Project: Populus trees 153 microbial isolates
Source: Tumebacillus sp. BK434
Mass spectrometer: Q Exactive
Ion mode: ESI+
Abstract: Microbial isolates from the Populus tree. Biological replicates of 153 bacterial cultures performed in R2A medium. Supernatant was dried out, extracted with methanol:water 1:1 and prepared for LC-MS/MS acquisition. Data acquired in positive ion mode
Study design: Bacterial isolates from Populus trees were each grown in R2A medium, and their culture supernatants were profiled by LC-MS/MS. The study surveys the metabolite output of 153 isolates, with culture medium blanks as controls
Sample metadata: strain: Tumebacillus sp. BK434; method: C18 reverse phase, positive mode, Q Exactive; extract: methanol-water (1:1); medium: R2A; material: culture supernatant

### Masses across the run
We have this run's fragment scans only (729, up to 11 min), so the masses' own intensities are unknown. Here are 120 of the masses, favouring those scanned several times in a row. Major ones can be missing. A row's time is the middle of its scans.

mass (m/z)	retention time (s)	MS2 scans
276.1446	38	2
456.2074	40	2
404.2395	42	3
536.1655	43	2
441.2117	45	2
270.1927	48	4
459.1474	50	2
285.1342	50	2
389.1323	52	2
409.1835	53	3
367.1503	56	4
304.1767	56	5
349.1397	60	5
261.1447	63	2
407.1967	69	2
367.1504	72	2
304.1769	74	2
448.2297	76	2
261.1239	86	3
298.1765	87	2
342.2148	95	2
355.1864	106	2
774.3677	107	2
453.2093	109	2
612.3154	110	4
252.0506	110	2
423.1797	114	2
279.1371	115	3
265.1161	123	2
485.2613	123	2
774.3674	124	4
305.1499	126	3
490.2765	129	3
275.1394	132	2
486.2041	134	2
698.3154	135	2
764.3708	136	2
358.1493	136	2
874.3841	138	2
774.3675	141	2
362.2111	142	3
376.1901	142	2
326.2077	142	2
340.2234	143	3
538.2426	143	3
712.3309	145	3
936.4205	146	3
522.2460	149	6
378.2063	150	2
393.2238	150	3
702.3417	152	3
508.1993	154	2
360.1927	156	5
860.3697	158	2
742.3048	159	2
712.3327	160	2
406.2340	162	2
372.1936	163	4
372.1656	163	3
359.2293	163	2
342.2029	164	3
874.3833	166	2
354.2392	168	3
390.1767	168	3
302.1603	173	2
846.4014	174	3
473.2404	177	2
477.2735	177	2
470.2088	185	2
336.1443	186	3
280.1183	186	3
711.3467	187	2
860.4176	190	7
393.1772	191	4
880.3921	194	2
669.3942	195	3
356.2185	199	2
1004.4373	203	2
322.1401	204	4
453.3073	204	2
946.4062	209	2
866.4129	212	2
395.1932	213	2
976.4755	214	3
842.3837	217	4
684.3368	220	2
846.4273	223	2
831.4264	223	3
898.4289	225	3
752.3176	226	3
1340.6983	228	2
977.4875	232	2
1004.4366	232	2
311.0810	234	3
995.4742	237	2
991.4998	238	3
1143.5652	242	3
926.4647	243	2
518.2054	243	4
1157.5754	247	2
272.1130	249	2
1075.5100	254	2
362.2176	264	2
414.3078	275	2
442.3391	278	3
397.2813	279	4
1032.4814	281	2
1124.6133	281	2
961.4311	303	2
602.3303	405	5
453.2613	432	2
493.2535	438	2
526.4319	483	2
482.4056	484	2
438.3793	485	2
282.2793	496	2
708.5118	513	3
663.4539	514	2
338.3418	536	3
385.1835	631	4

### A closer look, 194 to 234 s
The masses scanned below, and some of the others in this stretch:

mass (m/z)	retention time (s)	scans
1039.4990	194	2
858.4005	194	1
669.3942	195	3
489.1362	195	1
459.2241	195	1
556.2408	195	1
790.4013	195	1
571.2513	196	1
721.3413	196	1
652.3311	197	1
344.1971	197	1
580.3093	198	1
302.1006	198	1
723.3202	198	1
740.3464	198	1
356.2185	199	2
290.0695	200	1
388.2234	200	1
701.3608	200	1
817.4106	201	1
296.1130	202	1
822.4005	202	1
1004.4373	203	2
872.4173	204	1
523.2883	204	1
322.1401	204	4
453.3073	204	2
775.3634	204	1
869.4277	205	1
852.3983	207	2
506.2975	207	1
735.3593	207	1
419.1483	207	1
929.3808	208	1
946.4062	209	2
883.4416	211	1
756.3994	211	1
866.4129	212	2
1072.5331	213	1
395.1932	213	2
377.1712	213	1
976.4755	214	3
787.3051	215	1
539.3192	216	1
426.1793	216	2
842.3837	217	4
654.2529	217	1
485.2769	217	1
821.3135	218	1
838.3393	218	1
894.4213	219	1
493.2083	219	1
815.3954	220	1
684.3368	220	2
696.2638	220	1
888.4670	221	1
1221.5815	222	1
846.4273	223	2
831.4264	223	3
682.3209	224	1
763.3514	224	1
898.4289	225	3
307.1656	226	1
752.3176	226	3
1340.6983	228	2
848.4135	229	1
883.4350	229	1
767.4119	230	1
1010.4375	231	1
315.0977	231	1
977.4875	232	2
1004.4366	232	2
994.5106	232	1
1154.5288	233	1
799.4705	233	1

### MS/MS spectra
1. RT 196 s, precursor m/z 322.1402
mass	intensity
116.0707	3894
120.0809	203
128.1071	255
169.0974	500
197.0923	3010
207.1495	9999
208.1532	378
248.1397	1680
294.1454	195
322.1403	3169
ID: Ion C15H20N3O5+, likely [M+H]+ of C15H19N3O5; structure open.
Peak assignments: 322.1403 = precursor; 248.1397 = C13H18N3O2+ (loss of C2H2O3); 207.1495 = C12H19N2O+ (loss of C3HNO4); 197.0923 = C9H13N2O3+ (loss of C6H7NO2); 169.0974 = C8H13N2O2+ (loss of C7H7NO3); 116.0707 = C5H10NO2+

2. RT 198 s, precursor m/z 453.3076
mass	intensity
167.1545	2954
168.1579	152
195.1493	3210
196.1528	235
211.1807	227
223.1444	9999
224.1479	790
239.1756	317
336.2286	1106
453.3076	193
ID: Ion C23H41N4O5+, likely [M+H]+ of C23H40N4O5; structure open.
Peak assignments: 453.3076 = precursor; 336.2286 = C18H30N3O3+ (loss of C5H11NO2); 223.1444 = C12H19N2O2+; 195.1493 = C11H19N2O+; 167.1545 = C10H19N2+

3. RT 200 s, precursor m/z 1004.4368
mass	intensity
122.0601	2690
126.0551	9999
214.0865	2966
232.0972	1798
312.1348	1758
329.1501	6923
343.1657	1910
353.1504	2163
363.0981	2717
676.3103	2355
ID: Small ions: 126.0551 C6H8NO2+, 122.0601 C7H8NO+. Formula: undetermined. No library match.

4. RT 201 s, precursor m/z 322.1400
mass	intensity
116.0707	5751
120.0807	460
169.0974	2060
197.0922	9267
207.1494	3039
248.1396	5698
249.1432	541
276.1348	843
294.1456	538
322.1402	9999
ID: Ion C15H20N3O5+, likely [M+H]+ of C15H19N3O5; structure open.
Peak assignments: 322.1402 = precursor; 294.1456 = C14H20N3O4+ (loss of CO); 276.1348 = C14H18N3O3+ (loss of CH2O2); 248.1396 = C13H18N3O2+ (loss of C2H2O3); 207.1494 = C12H19N2O+ (loss of C3HNO4); 197.0922 = C9H13N2O3+ (loss of C6H7NO2); 169.0974 = C8H13N2O2+ (loss of C7H7NO3); 120.0807 = C8H10N+; 116.0707 = C5H10NO2+

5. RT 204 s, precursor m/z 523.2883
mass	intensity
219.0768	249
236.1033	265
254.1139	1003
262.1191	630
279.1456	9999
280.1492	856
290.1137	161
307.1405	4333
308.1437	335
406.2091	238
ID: Formula: undetermined. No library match.

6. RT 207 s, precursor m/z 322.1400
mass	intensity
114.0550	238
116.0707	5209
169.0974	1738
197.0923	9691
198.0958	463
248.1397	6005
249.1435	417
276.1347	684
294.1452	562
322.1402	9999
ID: Ion C15H20N3O5+, likely [M+H]+ of C15H19N3O5; structure open.
Peak assignments: 322.1402 = precursor; 294.1452 = C14H20N3O4+ (loss of CO); 276.1347 = C14H18N3O3+ (loss of CH2O2); 248.1397 = C13H18N3O2+ (loss of C2H2O3); 197.0923 = C9H13N2O3+ (loss of C6H7NO2); 169.0974 = C8H13N2O2+ (loss of C7H7NO3); 116.0707 = C5H10NO2+

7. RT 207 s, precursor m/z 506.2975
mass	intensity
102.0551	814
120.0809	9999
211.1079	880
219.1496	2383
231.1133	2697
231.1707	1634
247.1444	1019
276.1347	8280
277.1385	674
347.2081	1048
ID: Ion C25H40N5O6+, likely [M+H]+ of C25H39N5O6; structure open.
Peak assignments: 347.2081 = C18H27N4O3+ (loss of C7H13NO3); 276.1347 = C14H18N3O3+; 247.1444 = C14H19N2O2+; 231.1707 = C11H23N2O3+; 231.1133 = C13H15N2O2+; 219.1496 = C13H19N2O+; 211.1079 = C10H15N2O3+; 120.0809 = C8H10N+; 102.0551 = C4H8NO2+
Candidates for C25H39N5O6 [M+H]+, with the chance of each: 0.05 CCC(C)C(NC(=O)C(NC(=O)C(Cc1ccccc1)NC(=O)C(N)CCC(N)=O)C(C)C)C(=O)O (in silico); 0.05 CC(C)CC(NC(=O)C(NC(=O)C(Cc1ccccc1)NC(=O)C(N)CCC(N)=O)C(C)C)C(=O)O (in silico); 0.90 other

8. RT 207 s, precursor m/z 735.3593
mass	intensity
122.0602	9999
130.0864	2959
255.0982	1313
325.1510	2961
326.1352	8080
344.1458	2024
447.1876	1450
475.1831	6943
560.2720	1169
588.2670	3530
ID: Small ions: 130.0864 C6H12NO2+, 122.0602 C7H8NO+. Formula: undetermined. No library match.

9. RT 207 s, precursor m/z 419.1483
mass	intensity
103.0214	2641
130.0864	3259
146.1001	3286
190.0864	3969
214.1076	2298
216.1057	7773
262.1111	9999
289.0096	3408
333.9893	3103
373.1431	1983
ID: Precursor loses CH2O2 to 373.1431. Formula candidates: C17H27N2O8S+, score 0.75. The first would be C17H26N2O8S as [M+H]+. Under C17H27N2O8S+: assigned product ions: 373.1431 C16H25N2O6S+, 262.1111 C11H20NO4S+, 216.1057 C10H18NO2S+, 214.1076 C10H16NO4+, 190.0864 C11H12NO2+, 146.1001 C7H16NS+, 130.0864 C6H12NO2+, 103.0214 C4H7OS+. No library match.

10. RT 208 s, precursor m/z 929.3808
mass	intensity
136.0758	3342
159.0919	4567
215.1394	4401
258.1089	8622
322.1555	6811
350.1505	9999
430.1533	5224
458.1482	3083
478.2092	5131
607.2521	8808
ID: Small ions: 159.0919 C10H11N2+, 136.0758 C8H10NO+. Possible markers: 159.0919 (tryptophan immonium), 136.0758 (tyrosine immonium). Formula: undetermined. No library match.

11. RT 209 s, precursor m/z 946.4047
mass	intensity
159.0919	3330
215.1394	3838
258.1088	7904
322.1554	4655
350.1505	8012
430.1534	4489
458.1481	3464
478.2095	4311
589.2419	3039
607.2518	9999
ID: Small ions: 159.0919 C10H11N2+. Possible markers: 159.0919 (tryptophan immonium). Formula: undetermined. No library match.

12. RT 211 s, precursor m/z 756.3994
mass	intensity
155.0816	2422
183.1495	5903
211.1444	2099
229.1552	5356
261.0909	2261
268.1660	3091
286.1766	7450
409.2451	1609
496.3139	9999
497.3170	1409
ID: Small ions: 155.0816 C7H11N2O2+. Formula: undetermined. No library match.

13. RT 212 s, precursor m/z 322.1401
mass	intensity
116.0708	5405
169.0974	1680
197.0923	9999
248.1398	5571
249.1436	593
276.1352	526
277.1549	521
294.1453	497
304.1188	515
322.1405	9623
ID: Ion C15H20N3O5+, likely [M+H]+ of C15H19N3O5; structure open.
Peak assignments: 322.1405 = precursor; 294.1453 = C14H20N3O4+ (loss of CO); 276.1352 = C14H18N3O3+ (loss of CH2O2); 248.1398 = C13H18N3O2+ (loss of C2H2O3); 197.0923 = C9H13N2O3+ (loss of C6H7NO2); 169.0974 = C8H13N2O2+ (loss of C7H7NO3); 116.0708 = C5H10NO2+

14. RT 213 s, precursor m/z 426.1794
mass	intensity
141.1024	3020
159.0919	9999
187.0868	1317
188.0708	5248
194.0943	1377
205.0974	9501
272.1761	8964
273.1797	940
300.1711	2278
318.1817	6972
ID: Tentatively CCOP(=O)(O)NC(CC(C)C)C(=O)NC(Cc1c[nH]c2ccccc12)C(=O)O or a related isomer (C19H28N3O6P, [M+H]+). Class: Carboxylic acids and derivatives.
Peak assignments: 318.1817 = C17H24N3O3+ (loss of C2H5O3P); 300.1711 = C17H22N3O2+ (loss of C2H7O4P); 272.1761 = C16H22N3O+ (loss of C3H7O5P); 205.0974 = C11H13N2O2+; 194.0943 = C7H17NO3P+; 188.0708 = C11H10NO2+; 187.0868 = C11H11N2O+; 159.0919 = C10H11N2+; 141.1024 = C7H13N2O+
Candidates for C19H28N3O6P [M+H]+, with the chance of each: 0.35 CCOP(=O)(O)NC(CC(C)C)C(=O)NC(Cc1c[nH]c2ccccc12)C(=O)O; 0.65 other

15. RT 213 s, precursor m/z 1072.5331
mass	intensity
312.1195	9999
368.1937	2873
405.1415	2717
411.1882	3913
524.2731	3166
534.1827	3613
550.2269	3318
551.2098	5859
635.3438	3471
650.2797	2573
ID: Formula: undetermined. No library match.

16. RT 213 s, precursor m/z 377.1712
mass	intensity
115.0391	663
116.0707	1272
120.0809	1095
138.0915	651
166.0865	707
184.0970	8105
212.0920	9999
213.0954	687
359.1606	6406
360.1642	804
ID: Ion C19H25N2O6+, likely [M+H]+ of C19H24N2O6; structure open. Class: Carboxylic acids and derivatives.
Peak assignments: 359.1606 = C19H23N2O5+ (loss of H2O); 212.0920 = C10H14NO4+ (loss of C9H11NO2); 184.0970 = C9H14NO3+ (loss of C10H11NO3); 166.0865 = C9H12NO2+; 138.0915 = C8H12NO+; 120.0809 = C8H10N+; 116.0707 = C5H10NO2+; 115.0391 = C5H7O3+
Candidates for C19H24N2O6 [M+H]+, with the chance of each: 0.16 O=C(O)CCCC(=O)N1CCCC1C(=O)NC(Cc1ccccc1)C(=O)O (in silico); 0.84 other

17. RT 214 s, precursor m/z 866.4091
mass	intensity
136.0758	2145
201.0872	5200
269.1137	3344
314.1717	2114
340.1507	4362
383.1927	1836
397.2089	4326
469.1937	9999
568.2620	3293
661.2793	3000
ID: Small ions: 136.0758 C8H10NO+. Possible markers: 136.0758 (tyrosine immonium). Formula: undetermined. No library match.

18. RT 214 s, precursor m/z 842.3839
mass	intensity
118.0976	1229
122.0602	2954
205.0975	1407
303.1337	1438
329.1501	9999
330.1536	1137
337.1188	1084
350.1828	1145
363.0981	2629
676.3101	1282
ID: Small ions: 122.0602 C7H8NO+, 118.0976 C4H12N3O+. Formula: undetermined. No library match.

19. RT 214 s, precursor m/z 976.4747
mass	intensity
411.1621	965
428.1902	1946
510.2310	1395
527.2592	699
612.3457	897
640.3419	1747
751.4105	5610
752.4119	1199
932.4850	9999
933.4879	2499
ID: Precursor loses CO2 to 932.4850. Formula: undetermined. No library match.

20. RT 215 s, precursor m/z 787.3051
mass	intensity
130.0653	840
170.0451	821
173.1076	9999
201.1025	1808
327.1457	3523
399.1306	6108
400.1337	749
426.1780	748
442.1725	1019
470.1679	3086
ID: Small ions: 173.1076 C11H13N2+, 170.0451 C7H8NO4+, 130.0653 C9H8N+. Formula: undetermined. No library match.

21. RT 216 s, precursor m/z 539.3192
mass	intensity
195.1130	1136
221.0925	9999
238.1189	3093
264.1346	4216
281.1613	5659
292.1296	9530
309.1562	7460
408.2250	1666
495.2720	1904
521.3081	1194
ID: Best ion formula, uncertain: C25H43N6O7+.
Peak assignments: 521.3081 = C25H41N6O6+ (loss of H2O); 408.2250 = C19H30N5O5+ (loss of C6H13NO2); 309.1562 = C14H21N4O4+; 292.1296 = C14H18N3O4+; 281.1613 = C13H21N4O3+; 264.1346 = C13H18N3O3+; 238.1189 = C11H16N3O3+; 221.0925 = C11H13N2O3+; 195.1130 = C10H15N2O2+

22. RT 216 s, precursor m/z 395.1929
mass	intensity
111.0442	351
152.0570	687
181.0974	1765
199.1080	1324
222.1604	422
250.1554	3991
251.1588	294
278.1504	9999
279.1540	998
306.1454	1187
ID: Ion C18H27N4O6+, likely [M+H]+ of C18H26N4O6; structure open.
Peak assignments: 306.1454 = C15H20N3O4+ (loss of C3H7NO2); 278.1504 = C14H20N3O3+ (loss of C4H7NO3); 250.1554 = C13H20N3O2+ (loss of C5H7NO4); 222.1604 = C12H20N3O+ (loss of C6H7NO5); 199.1080 = C9H15N2O3+ (loss of C9H12N2O3); 181.0974 = C9H13N2O2+

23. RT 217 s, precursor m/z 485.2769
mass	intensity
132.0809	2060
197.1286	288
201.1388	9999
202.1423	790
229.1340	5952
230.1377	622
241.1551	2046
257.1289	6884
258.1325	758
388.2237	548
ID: Ion C26H37N4O5+, likely [M+H]+ of C26H36N4O5; structure open. Class: Carboxylic acids and derivatives.
Peak assignments: 388.2237 = C21H30N3O4+ (loss of C5H7NO); 257.1289 = C15H17N2O2+; 241.1551 = C12H21N2O3+; 229.1340 = C14H17N2O+; 201.1388 = C13H17N2+; 132.0809 = C9H10N+

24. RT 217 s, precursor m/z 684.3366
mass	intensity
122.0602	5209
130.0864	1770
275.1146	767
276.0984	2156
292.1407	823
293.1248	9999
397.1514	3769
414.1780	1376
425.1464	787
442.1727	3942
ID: Small ions: 130.0864 C6H12NO2+, 122.0602 C7H8NO+. Formula: undetermined. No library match.

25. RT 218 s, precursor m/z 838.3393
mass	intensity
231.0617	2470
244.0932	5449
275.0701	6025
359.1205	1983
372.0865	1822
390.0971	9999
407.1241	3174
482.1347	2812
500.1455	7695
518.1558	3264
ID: Formula: undetermined. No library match.

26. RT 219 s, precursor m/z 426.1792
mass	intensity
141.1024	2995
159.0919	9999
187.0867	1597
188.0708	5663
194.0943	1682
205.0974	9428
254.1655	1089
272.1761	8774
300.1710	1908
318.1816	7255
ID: Tentatively CCOP(=O)(O)NC(CC(C)C)C(=O)NC(Cc1c[nH]c2ccccc12)C(=O)O or a related isomer (C19H28N3O6P, [M+H]+). Class: Carboxylic acids and derivatives.
Peak assignments: 318.1816 = C17H24N3O3+ (loss of C2H5O3P); 300.1710 = C17H22N3O2+ (loss of C2H7O4P); 272.1761 = C16H22N3O+ (loss of C3H7O5P); 254.1655 = C16H20N3+ (loss of C3H9O6P); 205.0974 = C11H13N2O2+; 194.0943 = C7H17NO3P+; 188.0708 = C11H10NO2+; 187.0867 = C11H11N2O+; 159.0919 = C10H11N2+; 141.1024 = C7H13N2O+
Candidates for C19H28N3O6P [M+H]+, with the chance of each: 0.35 CCOP(=O)(O)NC(CC(C)C)C(=O)NC(Cc1c[nH]c2ccccc12)C(=O)O; 0.65 other

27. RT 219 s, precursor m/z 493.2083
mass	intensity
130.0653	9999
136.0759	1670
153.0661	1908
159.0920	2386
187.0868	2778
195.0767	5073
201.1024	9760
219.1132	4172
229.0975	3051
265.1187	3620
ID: The ion is C26H29N4O6+. Class: Carboxylic acids and derivatives.
Peak assignments: 265.1187 = C13H17N2O4+; 229.0975 = C13H13N2O2+; 219.1132 = C12H15N2O2+; 201.1024 = C12H13N2O+; 195.0767 = C9H11N2O3+; 187.0868 = C11H11N2O+; 159.0920 = C10H11N2+; 153.0661 = C7H9N2O2+; 136.0759 = C8H10NO+; 130.0653 = C9H8N+

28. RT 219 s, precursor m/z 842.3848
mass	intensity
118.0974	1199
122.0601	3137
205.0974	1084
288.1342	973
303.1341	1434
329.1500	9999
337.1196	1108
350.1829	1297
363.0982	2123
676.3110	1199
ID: Small ions: 122.0601 C7H8NO+, 118.0974 C4H12N3O+. Formula: undetermined. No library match.

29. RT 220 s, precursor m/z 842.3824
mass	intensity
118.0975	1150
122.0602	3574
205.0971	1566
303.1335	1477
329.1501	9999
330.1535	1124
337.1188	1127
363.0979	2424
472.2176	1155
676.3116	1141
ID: Small ions: 122.0602 C7H8NO+, 118.0975 C4H12N3O+. Formula: undetermined. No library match.

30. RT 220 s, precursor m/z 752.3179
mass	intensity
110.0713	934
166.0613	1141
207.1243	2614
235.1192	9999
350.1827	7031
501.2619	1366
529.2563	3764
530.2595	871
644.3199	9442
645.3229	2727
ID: Small ions: 110.0713 C5H8N3+. Formula: undetermined. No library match.

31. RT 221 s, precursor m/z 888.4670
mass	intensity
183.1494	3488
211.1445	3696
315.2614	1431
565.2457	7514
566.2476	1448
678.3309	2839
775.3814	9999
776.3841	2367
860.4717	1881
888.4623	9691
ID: Precursor loses CO to 860.4717. Formula: undetermined. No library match.

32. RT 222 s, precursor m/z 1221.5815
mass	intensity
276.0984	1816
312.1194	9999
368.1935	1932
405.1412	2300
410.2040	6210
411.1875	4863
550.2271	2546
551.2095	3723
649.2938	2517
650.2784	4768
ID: Formula: undetermined. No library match.

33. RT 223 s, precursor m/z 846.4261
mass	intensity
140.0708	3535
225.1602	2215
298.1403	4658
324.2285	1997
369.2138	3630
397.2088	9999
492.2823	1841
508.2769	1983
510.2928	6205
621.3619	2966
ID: Small ions: 140.0708 C7H10NO2+. Formula: undetermined. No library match.

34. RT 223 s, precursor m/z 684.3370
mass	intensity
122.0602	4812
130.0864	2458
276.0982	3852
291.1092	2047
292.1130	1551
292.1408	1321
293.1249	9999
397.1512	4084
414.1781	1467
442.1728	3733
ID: Small ions: 130.0864 C6H12NO2+, 122.0602 C7H8NO+. Formula: undetermined. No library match.

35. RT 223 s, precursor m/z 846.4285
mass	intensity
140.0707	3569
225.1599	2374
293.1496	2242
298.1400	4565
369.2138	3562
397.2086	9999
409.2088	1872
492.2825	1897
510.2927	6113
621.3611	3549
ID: Small ions: 140.0707 C7H10NO2+. Formula: undetermined. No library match.

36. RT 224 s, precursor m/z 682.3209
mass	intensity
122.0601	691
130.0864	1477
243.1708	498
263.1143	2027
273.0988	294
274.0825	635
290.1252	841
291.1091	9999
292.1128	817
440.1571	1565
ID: Small ions: 130.0864 C6H12NO2+, 122.0601 C7H8NO+. Formula: undetermined. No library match.

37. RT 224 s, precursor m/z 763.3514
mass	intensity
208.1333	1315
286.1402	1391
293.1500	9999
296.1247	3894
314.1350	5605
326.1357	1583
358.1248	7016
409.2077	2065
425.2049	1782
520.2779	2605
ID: Formula: undetermined. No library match.

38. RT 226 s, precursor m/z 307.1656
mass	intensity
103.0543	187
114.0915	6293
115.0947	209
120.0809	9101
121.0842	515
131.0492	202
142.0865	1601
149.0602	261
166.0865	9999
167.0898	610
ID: Tentatively Acetyl-valyl-phenylalanine, CC(=O)NC(C(=O)NC(Cc1ccccc1)C(=O)O)C(C)C or a related isomer (C16H22N2O4, [M+H]+). Class: Carboxylic acids and derivatives.
Peak assignments: 166.0865 = C9H12NO2+ (loss of C7H11NO2); 142.0865 = C7H12NO2+ (loss of C9H11NO2); 120.0809 = C8H10N+ (loss of C8H13NO4); 114.0915 = C6H12NO+ (loss of C10H11NO3)

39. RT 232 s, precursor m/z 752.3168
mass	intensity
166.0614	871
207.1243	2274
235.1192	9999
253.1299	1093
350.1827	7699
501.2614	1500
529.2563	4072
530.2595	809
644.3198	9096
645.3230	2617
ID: Formula: undetermined. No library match.

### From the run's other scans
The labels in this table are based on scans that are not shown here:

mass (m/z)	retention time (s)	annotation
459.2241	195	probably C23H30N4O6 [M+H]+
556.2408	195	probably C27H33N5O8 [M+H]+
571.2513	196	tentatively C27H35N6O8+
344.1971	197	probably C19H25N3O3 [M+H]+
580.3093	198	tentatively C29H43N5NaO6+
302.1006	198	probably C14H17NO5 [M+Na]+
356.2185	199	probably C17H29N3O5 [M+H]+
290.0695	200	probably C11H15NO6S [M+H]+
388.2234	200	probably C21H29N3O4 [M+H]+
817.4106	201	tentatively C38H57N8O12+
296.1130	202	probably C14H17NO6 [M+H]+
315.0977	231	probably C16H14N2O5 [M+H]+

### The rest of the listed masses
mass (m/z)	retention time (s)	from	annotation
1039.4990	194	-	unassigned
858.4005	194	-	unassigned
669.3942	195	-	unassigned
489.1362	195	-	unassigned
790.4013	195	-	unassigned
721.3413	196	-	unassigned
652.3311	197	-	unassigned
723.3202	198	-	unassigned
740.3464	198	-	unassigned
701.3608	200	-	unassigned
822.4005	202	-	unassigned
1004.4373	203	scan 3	unassigned
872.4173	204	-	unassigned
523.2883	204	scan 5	unassigned
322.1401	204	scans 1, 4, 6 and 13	probably C15H19N3O5 [M+H]+
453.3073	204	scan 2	probably C23H40N4O5 [M+H]+
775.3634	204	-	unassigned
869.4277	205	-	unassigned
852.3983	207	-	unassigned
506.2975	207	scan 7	probably C25H39N5O6 [M+H]+
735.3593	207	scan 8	unassigned
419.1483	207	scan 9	unassigned
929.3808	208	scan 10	unassigned
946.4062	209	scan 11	unassigned
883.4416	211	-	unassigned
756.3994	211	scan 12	unassigned
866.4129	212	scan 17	unassigned
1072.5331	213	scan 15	unassigned
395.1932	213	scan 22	probably C18H26N4O6 [M+H]+
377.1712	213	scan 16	probably C19H24N2O6 [M+H]+
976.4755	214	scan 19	unassigned
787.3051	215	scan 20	unassigned
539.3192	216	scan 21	tentatively C25H43N6O7+
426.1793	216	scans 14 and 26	tentatively CCOP(=O)(O)NC(CC(C)C)C(=O)NC(Cc1c[nH]c2ccccc12)C(=O)O or an isomer, C19H28N3O6P [M+H]+
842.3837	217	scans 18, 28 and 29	unassigned
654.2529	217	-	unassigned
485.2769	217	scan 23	probably C26H36N4O5 [M+H]+
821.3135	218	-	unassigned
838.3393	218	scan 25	unassigned
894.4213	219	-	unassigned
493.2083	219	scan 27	C26H29N4O6+
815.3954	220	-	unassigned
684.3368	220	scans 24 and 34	unassigned
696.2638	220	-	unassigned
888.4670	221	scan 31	unassigned
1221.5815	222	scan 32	unassigned
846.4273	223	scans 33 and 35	unassigned
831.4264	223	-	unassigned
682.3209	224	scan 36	unassigned
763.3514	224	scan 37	unassigned
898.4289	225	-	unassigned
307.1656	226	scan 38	tentatively Acetyl-valyl-phenylalanine or an isomer, C16H22N2O4 [M+H]+
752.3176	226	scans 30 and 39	unassigned
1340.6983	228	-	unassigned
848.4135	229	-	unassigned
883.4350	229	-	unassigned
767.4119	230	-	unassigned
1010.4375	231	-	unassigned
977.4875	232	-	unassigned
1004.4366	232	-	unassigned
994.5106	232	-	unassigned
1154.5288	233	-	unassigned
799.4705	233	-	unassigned